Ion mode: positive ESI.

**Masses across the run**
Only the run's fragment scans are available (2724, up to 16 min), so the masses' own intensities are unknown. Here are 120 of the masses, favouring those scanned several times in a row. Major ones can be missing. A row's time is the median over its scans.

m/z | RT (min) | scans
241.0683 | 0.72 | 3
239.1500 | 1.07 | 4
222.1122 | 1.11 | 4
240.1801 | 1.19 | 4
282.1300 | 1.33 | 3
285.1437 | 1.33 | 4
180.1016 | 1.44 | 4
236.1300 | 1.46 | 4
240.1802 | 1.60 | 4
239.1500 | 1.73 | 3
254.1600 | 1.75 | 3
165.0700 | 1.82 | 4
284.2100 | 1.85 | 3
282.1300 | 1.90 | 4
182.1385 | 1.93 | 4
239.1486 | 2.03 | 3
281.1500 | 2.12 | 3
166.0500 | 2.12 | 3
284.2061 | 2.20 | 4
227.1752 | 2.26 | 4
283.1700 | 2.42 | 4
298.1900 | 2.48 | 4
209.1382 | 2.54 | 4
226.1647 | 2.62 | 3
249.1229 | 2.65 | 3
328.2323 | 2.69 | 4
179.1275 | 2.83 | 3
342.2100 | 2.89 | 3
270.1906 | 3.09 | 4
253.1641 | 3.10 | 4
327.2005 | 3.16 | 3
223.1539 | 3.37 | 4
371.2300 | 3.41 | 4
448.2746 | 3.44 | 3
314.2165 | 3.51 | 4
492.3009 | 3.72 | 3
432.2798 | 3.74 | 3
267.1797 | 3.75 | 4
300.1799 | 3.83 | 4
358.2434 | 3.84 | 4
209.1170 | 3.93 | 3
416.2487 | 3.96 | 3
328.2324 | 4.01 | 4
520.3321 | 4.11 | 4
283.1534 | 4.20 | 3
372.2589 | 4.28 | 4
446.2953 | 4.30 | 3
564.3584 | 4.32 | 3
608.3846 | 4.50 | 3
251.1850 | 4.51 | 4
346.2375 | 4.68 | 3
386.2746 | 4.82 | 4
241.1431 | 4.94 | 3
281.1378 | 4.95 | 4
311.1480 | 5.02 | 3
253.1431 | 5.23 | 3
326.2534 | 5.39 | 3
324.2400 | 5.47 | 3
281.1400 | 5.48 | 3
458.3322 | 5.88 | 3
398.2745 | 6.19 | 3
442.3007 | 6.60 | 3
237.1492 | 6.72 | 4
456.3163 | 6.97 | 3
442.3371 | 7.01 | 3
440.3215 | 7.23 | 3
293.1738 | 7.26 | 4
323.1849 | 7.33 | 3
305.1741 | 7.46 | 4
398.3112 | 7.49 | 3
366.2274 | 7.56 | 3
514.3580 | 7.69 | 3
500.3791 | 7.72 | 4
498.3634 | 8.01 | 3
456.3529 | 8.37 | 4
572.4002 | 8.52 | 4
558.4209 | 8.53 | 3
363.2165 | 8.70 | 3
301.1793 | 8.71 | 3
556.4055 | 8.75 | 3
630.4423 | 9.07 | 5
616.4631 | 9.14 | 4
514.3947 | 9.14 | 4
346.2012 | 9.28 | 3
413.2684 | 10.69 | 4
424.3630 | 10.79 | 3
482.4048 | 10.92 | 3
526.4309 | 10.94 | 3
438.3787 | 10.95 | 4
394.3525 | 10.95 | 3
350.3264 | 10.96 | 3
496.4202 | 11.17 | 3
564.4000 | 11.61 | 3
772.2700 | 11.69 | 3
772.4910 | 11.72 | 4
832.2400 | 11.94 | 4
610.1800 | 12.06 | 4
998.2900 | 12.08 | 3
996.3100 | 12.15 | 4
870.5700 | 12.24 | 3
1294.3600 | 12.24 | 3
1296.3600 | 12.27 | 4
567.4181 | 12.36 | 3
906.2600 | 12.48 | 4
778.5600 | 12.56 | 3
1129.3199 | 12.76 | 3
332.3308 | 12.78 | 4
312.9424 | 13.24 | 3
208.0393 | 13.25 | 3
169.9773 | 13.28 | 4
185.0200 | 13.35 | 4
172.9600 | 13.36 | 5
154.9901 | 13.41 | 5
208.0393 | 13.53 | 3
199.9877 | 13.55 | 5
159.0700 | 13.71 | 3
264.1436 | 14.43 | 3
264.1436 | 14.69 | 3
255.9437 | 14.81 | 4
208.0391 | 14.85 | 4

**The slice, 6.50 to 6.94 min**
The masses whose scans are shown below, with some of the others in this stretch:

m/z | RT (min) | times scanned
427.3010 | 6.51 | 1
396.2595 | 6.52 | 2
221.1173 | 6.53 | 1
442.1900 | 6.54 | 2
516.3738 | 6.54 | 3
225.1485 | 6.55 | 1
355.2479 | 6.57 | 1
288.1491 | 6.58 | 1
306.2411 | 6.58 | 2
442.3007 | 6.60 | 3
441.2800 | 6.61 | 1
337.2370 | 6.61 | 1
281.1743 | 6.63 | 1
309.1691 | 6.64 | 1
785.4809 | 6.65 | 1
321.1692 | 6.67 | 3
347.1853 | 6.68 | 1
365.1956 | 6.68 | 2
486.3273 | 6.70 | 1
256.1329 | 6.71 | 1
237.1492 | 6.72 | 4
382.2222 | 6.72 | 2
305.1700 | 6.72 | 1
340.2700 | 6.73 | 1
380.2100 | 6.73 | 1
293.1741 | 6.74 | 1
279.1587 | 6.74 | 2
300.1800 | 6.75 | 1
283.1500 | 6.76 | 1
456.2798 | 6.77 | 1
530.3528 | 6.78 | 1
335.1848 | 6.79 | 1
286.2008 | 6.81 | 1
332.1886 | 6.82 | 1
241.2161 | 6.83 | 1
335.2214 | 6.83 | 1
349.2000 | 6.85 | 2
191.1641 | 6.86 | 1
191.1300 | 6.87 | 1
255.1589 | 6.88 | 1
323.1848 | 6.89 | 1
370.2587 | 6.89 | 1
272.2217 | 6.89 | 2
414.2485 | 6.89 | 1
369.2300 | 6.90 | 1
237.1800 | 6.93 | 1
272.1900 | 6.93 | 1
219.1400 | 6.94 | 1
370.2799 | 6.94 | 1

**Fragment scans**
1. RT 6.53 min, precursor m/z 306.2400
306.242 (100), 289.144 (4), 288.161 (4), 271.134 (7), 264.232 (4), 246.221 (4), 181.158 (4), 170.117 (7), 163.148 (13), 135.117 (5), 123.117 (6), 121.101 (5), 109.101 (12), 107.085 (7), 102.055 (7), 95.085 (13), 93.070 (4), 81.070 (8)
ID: By mass alone: 170.117 C9H16NO2+, 123.117 C9H15+, 109.101 C8H13+, 102.055 C4H8NO2+, 95.085 C7H11+, 93.070 C7H9+, 81.070 C6H9+.

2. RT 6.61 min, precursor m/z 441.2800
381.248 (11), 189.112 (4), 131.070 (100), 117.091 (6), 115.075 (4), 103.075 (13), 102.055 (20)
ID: By mass alone: 131.070 C6H11O3+, 117.091 C6H13O2+, 103.075 C5H11O2+, 102.055 C4H8NO2+. Ranked ion formulas (unconfirmed): C19H41N2O9+, score 0.19.

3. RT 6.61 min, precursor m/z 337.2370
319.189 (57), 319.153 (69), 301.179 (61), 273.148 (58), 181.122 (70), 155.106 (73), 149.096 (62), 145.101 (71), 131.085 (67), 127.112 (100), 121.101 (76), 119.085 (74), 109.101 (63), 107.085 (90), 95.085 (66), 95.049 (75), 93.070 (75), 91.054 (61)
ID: Likely formula C20H32O4 ([M+H]+, ion C20H33O4+). (p = 0.87).
Fragment ions:
- 181.122: C11H17O2+
- 155.106: C9H15O2+
- 149.096: C10H13O+
- 131.085: C10H11+
- 127.112: C8H15O+
- 119.085: C9H11+
- 109.101: C8H13+
- 107.085: C8H11+
- 95.085: C7H11+
- 95.049: C6H7O+
- 93.070: C7H9+
- 91.054: C7H7+

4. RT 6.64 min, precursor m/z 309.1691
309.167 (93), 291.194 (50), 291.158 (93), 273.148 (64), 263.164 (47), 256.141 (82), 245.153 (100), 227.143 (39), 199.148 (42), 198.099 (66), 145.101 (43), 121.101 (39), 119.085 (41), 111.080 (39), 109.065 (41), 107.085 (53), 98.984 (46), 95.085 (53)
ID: Neutral losses: H2O to 291.158, 2 H2O to 273.148, CH2O2 to 263.164, CH2O2 + H2O to 245.153. By mass alone: 119.085 C9H11+, 111.080 C7H11O+, 109.065 C7H9O+, 107.085 C8H11+, 95.085 C7H11+.

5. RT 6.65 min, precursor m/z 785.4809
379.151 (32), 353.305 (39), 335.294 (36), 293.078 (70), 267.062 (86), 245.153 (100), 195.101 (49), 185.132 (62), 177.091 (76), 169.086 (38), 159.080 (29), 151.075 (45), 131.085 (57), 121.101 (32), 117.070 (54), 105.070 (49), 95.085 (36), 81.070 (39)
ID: By mass alone: 169.086 C9H13O3+, 151.075 C9H11O2+, 131.085 C10H11+, 117.070 C9H9+, 105.070 C8H9+, 95.085 C7H11+, 81.070 C6H9+.

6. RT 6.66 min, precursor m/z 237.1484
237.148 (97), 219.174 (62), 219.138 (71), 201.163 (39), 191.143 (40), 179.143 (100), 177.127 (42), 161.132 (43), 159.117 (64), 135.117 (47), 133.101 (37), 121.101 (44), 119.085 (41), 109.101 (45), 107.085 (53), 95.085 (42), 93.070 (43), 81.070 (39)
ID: The ion is C14H21O3+. (p = 1.00).
Fragment ions:
- 237.148: C14H21O3+ (precursor)
- 219.138: C14H19O2+ (H2O lost)
- 191.143: C13H19O+ (CH2O2 lost)
- 179.143: C12H19O+ (C2H2O2 lost)
- 177.127: C12H17O+ (C2H4O2 lost)
- 161.132: C12H17+ (C2H4O3 lost)
- 135.117: C10H15+
- 119.085: C9H11+
- 109.101: C8H13+
- 107.085: C8H11+
- 95.085: C7H11+
- 93.070: C7H9+
- 81.070: C6H9+

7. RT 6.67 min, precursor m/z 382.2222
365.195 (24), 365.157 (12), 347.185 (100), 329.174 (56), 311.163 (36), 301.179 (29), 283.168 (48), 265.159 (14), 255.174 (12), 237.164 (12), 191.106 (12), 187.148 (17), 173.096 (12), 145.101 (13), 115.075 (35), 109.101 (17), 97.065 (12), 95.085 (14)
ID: Likely formula C20H28O6 ([M+NH4]+, ion C20H32NO6+). (p = 0.98).
Fragment ions:
- 365.195: C20H29O6+ (NH3 lost)
- 347.185: C20H27O5+ (H2O + NH3 lost)
- 329.174: C20H25O4+ (2 H2O + NH3 lost)
- 311.163: C20H23O3+
- 301.179: C19H25O3+
- 283.168: C19H23O2+
- 265.159: C19H21O+
- 255.174: C18H23O+
- 237.164: C18H21+
- 191.106: C12H15O2+
- 187.148: C14H19+
- 173.096: C12H13O+
- 115.075: C6H11O2+
- 109.101: C8H13+
- 97.065: C6H9O+
- 95.085: C7H11+

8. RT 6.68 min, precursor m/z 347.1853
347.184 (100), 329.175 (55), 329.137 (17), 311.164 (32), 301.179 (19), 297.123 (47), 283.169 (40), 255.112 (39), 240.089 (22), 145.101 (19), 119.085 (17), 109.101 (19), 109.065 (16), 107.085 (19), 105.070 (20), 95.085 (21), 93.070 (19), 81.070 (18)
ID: Appears at about the same time as scan 7, and the two masses fit one molecule, C20H28O6, as [M+NH4]+ there and [M+H-H2O]+ here. The ion is then C20H27O5+.
Fragment ions:
- 347.184: C20H27O5+ (precursor)
- 329.175: C20H25O4+ (H2O lost)
- 311.164: C20H23O3+ (2 H2O lost)
- 301.179: C19H25O3+ (CH2O2 lost)
- 283.169: C19H23O2+ (CH2O2 + H2O lost)
- 119.085: C9H11+
- 109.101: C8H13+
- 109.065: C7H9O+
- 107.085: C8H11+
- 105.070: C8H9+
- 95.085: C7H11+
- 93.070: C7H9+
- 81.070: C6H9+

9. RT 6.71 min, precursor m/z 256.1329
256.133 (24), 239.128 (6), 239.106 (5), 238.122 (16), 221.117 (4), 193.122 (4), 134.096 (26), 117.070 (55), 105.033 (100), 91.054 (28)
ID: [M+H]+ of N-Benzoyl-L-phenylalaninol (C16H17NO2); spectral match. O=C(NC(CO)Cc1ccccc1)c1ccccc1.
Fragment ions:
- 256.133: C16H18NO2+ (precursor)
- 239.106: C16H15O2+ (NH3 lost)
- 238.122: C16H16NO+ (H2O lost)
- 134.096: C9H12N+
- 117.070: C9H9+
- 105.033: C7H5O+ benzoyl
- 91.054: C7H7+ benzyl/tropylium

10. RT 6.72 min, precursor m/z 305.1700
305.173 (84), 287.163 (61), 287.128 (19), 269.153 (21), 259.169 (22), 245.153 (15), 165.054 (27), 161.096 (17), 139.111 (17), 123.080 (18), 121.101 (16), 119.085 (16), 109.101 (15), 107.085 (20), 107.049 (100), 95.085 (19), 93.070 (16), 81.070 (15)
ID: By mass alone: 139.111 C9H15O+, 123.080 C8H11O+, 109.101 C8H13+, 107.085 C8H11+, 107.049 C7H7O+, 95.085 C7H11+, 93.070 C7H9+, 81.070 C6H9+.

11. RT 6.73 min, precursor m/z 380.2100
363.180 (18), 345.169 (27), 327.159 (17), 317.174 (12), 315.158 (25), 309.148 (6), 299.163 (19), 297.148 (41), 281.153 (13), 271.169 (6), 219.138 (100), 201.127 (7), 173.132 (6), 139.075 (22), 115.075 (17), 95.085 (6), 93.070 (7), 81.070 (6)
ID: By mass alone: 173.132 C13H17+, 139.075 C8H11O2+, 115.075 C6H11O2+, 95.085 C7H11+, 93.070 C7H9+, 81.070 C6H9+. Ranked ion formulas (unconfirmed): C20H31ClN3O2+, score 0.09.

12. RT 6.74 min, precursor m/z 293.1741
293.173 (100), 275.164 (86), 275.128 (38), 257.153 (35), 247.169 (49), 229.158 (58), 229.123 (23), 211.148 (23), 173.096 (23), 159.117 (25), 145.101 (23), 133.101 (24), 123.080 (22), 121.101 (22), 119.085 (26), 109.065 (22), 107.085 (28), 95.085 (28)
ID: The ion is C17H25O4+. (p = 0.99).
Fragment ions:
- 293.173: C17H25O4+ (precursor)
- 275.164: C17H23O3+ (H2O lost)
- 257.153: C17H21O2+ (2 H2O lost)
- 247.169: C16H23O2+ (CH2O2 lost)
- 229.158: C16H21O+ (CH2O2 + H2O lost)
- 211.148: C16H19+
- 173.096: C12H13O+
- 123.080: C8H11O+
- 119.085: C9H11+
- 109.065: C7H9O+
- 107.085: C8H11+
- 95.085: C7H11+

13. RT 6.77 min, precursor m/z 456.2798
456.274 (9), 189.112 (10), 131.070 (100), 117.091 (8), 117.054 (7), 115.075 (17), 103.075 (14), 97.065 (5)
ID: Likely formula C20H38O10 ([M+NH4]+, ion C20H42NO10+). (p = 0.78).
Fragment ions:
- 456.274: C20H42NO10+ (precursor)
- 189.112: C9H17O4+
- 131.070: C6H11O3+
- 117.091: C6H13O2+
- 117.054: C5H9O3+
- 115.075: C6H11O2+
- 103.075: C5H11O2+
- 97.065: C6H9O+

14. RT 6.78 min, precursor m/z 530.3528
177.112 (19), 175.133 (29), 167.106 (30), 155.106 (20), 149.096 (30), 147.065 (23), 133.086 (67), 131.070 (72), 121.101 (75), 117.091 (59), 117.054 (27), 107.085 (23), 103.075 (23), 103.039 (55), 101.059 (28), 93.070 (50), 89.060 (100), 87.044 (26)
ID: Ranked ion formulas (unconfirmed): C24H52NO11+, score 0.59. The first would be C24H48O11 as [M+NH4]+. If C24H52NO11+: peaks explained: 177.112 C8H17O4+, 175.133 C9H19O3+, 167.106 C10H15O2+, 155.106 C9H15O2+, 149.096 C10H13O+, 147.065 C6H11O4+, 131.070 C6H11O3+, 117.091 C6H13O2+, 117.054 C5H9O3+, 107.085 C8H11+, 103.075 C5H11O2+, 103.039 C4H7O3+, 101.059 C5H9O2+, 93.070 C7H9+, 89.060 C4H9O2+, 87.044 C4H7O2+.

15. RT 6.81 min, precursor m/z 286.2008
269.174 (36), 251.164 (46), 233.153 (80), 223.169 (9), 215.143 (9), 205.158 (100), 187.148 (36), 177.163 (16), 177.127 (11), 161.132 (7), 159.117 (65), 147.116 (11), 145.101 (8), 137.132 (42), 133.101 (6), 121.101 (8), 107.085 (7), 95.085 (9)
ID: Likely formula C15H24O4 ([M+NH4]+, ion C15H28NO4+). (p = 0.99).
Fragment ions:
- 269.174: C15H25O4+ (NH3 lost)
- 251.164: C15H23O3+ (H2O + NH3 lost)
- 233.153: C15H21O2+ (2 H2O + NH3 lost)
- 223.169: C14H23O2+ (CH5NO2 lost)
- 215.143: C15H19O+
- 205.158: C14H21O+
- 187.148: C14H19+
- 177.163: C13H21+
- 177.127: C12H17O+
- 161.132: C12H17+
- 137.132: C10H17+
- 107.085: C8H11+
- 95.085: C7H11+

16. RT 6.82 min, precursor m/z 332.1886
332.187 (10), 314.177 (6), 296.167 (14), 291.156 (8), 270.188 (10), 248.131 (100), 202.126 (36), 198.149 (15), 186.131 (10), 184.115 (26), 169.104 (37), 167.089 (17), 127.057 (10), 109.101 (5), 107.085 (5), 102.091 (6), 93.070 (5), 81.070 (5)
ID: Likely formula C16H29NO4S ([M+H]+, ion C16H30NO4S+). (p = 0.90).
Fragment ions:
- 332.187: C16H30NO4S+ (precursor)
- 314.177: C16H28NO3S+ (H2O lost)
- 296.167: C16H26NO2S+ (2 H2O lost)
- 270.188: C15H28NOS+ (CH2O3 lost)
- 248.131: C11H22NO3S+ (C5H8O lost)
- 202.126: C10H20NOS+
- 198.149: C11H20NO2+
- 186.131: C10H20NS+
- 184.115: C10H18NS+
- 169.104: C10H17S+
- 167.089: C10H15S+
- 127.057: C7H11S+
- 109.101: C8H13+
- 107.085: C8H11+
- 102.091: C5H12NO+
- 93.070: C7H9+
- 81.070: C6H9+

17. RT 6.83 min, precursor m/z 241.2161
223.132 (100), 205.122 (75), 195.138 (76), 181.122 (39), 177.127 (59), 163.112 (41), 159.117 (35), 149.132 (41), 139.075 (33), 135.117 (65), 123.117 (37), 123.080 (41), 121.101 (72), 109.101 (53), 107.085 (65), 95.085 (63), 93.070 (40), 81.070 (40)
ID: Likely formula C15H28O2 ([M+H]+, ion C15H29O2+).

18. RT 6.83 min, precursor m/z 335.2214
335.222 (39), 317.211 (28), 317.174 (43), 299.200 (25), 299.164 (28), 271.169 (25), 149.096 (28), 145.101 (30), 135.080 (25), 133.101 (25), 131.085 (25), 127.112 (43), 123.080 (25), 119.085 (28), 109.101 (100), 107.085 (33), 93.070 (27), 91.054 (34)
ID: The ion is C20H31O4+. (p = 1.00).
Fragment ions:
- 335.222: C20H31O4+ (precursor)
- 317.211: C20H29O3+ (H2O lost)
- 299.200: C20H27O2+ (2 H2O lost)
- 271.169: C18H23O2+
- 149.096: C10H13O+
- 135.080: C9H11O+
- 131.085: C10H11+
- 127.112: C8H15O+
- 123.080: C8H11O+
- 119.085: C9H11+
- 109.101: C8H13+
- 107.085: C8H11+
- 93.070: C7H9+
- 91.054: C7H7+

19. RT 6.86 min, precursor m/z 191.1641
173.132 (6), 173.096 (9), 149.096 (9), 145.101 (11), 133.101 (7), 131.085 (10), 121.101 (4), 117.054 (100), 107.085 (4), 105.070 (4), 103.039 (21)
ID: Best ion formula, uncertain: C10H23O3+. This scan alone may not settle the call. Some main peaks are unassigned, so the spectrum may be mixed.

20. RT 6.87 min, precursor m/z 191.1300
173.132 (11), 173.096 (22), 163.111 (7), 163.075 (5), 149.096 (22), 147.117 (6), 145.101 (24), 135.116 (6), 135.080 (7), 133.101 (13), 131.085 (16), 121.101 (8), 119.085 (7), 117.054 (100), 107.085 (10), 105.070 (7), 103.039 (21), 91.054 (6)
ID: By mass alone: 163.111 C11H15O+, 149.096 C10H13O+, 135.116 C10H15+, 135.080 C9H11O+, 131.085 C10H11+, 119.085 C9H11+.

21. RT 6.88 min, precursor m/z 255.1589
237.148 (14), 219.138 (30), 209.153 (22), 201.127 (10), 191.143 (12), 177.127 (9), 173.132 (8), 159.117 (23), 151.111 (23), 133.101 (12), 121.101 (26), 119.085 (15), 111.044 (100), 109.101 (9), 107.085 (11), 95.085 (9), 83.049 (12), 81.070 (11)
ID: The ion is C14H23O4+. (p = 1.00).
Fragment ions:
- 237.148: C14H21O3+ (H2O lost)
- 219.138: C14H19O2+ (2 H2O lost)
- 209.153: C13H21O2+ (CH2O2 lost)
- 201.127: C14H17O+ (3 H2O lost)
- 191.143: C13H19O+ (CH2O2 + H2O lost)
- 177.127: C12H17O+ (C2H6O3 lost)
- 173.132: C13H17+
- 151.111: C10H15O+
- 119.085: C9H11+
- 111.044: C6H7O2+
- 109.101: C8H13+
- 107.085: C8H11+
- 95.085: C7H11+
- 83.049: C5H7O+
- 81.070: C6H9+

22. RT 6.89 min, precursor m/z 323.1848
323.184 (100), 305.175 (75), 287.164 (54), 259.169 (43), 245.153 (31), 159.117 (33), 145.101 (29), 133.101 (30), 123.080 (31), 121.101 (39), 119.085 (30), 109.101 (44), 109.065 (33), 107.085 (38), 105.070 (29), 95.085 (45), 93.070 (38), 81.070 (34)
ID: Likely formula C18H26O5 ([M+H]+, ion C18H27O5+). (p = 0.88).
Fragment ions:
- 323.184: C18H27O5+ (precursor)
- 305.175: C18H25O4+ (H2O lost)
- 287.164: C18H23O3+ (2 H2O lost)
- 259.169: C17H23O2+ (CH2O2 + H2O lost)
- 245.153: C16H21O2+ (C2H6O3 lost)
- 123.080: C8H11O+
- 119.085: C9H11+
- 109.101: C8H13+
- 109.065: C7H9O+
- 107.085: C8H11+
- 105.070: C8H9+
- 95.085: C7H11+
- 93.070: C7H9+
- 81.070: C6H9+

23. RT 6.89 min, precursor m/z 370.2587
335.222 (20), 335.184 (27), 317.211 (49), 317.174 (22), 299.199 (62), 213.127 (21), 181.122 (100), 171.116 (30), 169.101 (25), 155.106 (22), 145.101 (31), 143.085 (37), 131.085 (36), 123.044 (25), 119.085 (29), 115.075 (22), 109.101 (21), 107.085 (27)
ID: Likely formula C20H32O5 ([M+NH4]+, ion C20H36NO5+). (p = 0.82).
Fragment ions:
- 335.222: C20H31O4+ (H2O + NH3 lost)
- 317.211: C20H29O3+ (2 H2O + NH3 lost)
- 299.199: C20H27O2+
- 181.122: C11H17O2+
- 171.116: C13H15+
- 169.101: C13H13+
- 155.106: C9H15O2+
- 143.085: C11H11+
- 131.085: C10H11+
- 123.044: C7H7O2+
- 119.085: C9H11+
- 115.075: C6H11O2+
- 109.101: C8H13+
- 107.085: C8H11+

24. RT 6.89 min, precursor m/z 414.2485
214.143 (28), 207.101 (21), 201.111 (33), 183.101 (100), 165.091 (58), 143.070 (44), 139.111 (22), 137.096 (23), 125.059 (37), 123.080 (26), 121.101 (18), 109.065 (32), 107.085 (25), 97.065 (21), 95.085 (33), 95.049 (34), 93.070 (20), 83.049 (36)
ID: Likely formula C21H35NO7 ([M+H]+, ion C21H36NO7+). (p = 0.89).
Fragment ions:
- 214.143: C11H20NO3+
- 207.101: C12H15O3+
- 201.111: C10H17O4+
- 183.101: C10H15O3+
- 165.091: C10H13O2+
- 143.070: C7H11O3+
- 139.111: C9H15O+
- 137.096: C9H13O+
- 125.059: C7H9O2+
- 123.080: C8H11O+
- 109.065: C7H9O+
- 107.085: C8H11+
- 97.065: C6H9O+
- 95.085: C7H11+
- 95.049: C6H7O+
- 93.070: C7H9+
- 83.049: C5H7O+

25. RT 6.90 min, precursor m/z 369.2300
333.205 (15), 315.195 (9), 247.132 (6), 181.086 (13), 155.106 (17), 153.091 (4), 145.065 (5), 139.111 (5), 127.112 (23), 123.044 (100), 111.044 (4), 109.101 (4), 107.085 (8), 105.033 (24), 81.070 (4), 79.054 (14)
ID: By mass alone: 155.106 C9H15O2+, 127.112 C8H15O+, 123.044 C7H7O2+, 107.085 C8H11+, 79.054 C6H7+.

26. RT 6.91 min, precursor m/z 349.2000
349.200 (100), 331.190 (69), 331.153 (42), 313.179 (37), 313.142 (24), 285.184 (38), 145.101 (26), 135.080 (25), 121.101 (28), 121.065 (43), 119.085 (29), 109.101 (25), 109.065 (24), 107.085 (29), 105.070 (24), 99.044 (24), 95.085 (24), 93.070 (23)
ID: Likely formula C20H28O5 ([M+H]+, ion C20H29O5+). (p = 0.84).
Fragment ions:
- 349.200: C20H29O5+ (precursor)
- 331.190: C20H27O4+ (H2O lost)
- 313.179: C20H25O3+ (2 H2O lost)
- 285.184: C19H25O2+ (CH2O2 + H2O lost)
- 135.080: C9H11O+
- 121.065: C8H9O+
- 119.085: C9H11+
- 109.101: C8H13+
- 109.065: C7H9O+
- 107.085: C8H11+
- 105.070: C8H9+
- 99.044: C5H7O2+
- 95.085: C7H11+
- 93.070: C7H9+

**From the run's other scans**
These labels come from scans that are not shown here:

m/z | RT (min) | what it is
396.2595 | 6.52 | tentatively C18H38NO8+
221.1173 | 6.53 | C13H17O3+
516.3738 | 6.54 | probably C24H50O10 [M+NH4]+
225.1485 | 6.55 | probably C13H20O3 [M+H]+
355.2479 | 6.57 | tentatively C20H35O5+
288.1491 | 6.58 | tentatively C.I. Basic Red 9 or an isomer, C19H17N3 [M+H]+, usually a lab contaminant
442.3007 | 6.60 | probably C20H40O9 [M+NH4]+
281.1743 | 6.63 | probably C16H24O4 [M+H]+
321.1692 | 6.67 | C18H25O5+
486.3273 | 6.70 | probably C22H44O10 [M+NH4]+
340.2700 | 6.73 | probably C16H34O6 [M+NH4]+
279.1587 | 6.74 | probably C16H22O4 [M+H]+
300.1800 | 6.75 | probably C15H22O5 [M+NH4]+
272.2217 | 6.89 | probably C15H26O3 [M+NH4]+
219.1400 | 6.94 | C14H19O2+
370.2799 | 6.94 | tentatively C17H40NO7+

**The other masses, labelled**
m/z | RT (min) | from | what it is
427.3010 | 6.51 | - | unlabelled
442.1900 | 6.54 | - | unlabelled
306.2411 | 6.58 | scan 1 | unlabelled
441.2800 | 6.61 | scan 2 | unlabelled
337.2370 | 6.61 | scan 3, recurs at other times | probably C20H32O4 [M+H]+ (perhaps background, or a peak's tail)
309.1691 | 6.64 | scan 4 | unlabelled
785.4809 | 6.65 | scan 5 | unlabelled
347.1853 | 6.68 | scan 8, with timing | probably [M+H-H2O]+ of the molecule that gives 382.2222 (C20H28O6)
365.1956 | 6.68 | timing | probably [M+H]+ of the molecule that gives 382.2222 (C20H28O6)
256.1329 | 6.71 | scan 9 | putatively N-Benzoyl-L-phenylalaninol, C16H17NO2 [M+H]+
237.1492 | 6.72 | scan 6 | C14H21O3+
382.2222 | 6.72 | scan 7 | probably C20H28O6 [M+NH4]+
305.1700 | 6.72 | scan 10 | unlabelled
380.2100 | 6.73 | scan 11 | unlabelled
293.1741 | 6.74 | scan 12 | C17H25O4+
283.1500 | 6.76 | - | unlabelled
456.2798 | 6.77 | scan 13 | probably C20H38O10 [M+NH4]+
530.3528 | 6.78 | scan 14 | unlabelled
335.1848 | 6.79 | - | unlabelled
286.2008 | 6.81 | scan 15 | probably C15H24O4 [M+NH4]+
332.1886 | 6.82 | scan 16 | probably C16H29NO4S [M+H]+
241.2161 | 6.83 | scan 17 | probably C15H28O2 [M+H]+
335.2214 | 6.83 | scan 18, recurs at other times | C20H31O4+ (perhaps background, or a peak's tail)
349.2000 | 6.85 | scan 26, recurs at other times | probably C20H28O5 [M+H]+ (perhaps background, or a peak's tail)
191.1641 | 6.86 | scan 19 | tentatively C10H23O3+ (the spectrum may be mixed)
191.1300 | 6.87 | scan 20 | unlabelled
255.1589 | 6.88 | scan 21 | C14H23O4+
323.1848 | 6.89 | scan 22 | probably C18H26O5 [M+H]+
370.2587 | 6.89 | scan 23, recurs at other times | probably C20H32O5 [M+NH4]+ (perhaps background, or a peak's tail)
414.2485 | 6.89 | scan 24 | probably C21H35NO7 [M+H]+
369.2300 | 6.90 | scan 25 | unlabelled
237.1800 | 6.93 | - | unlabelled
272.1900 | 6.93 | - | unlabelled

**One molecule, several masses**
- At 6.72 min, 3 masses probably come from one molecule, C20H28O6: 382.2222 [M+NH4]+, 365.1956 [M+H]+ and 347.1853 [M+H-H2O]+.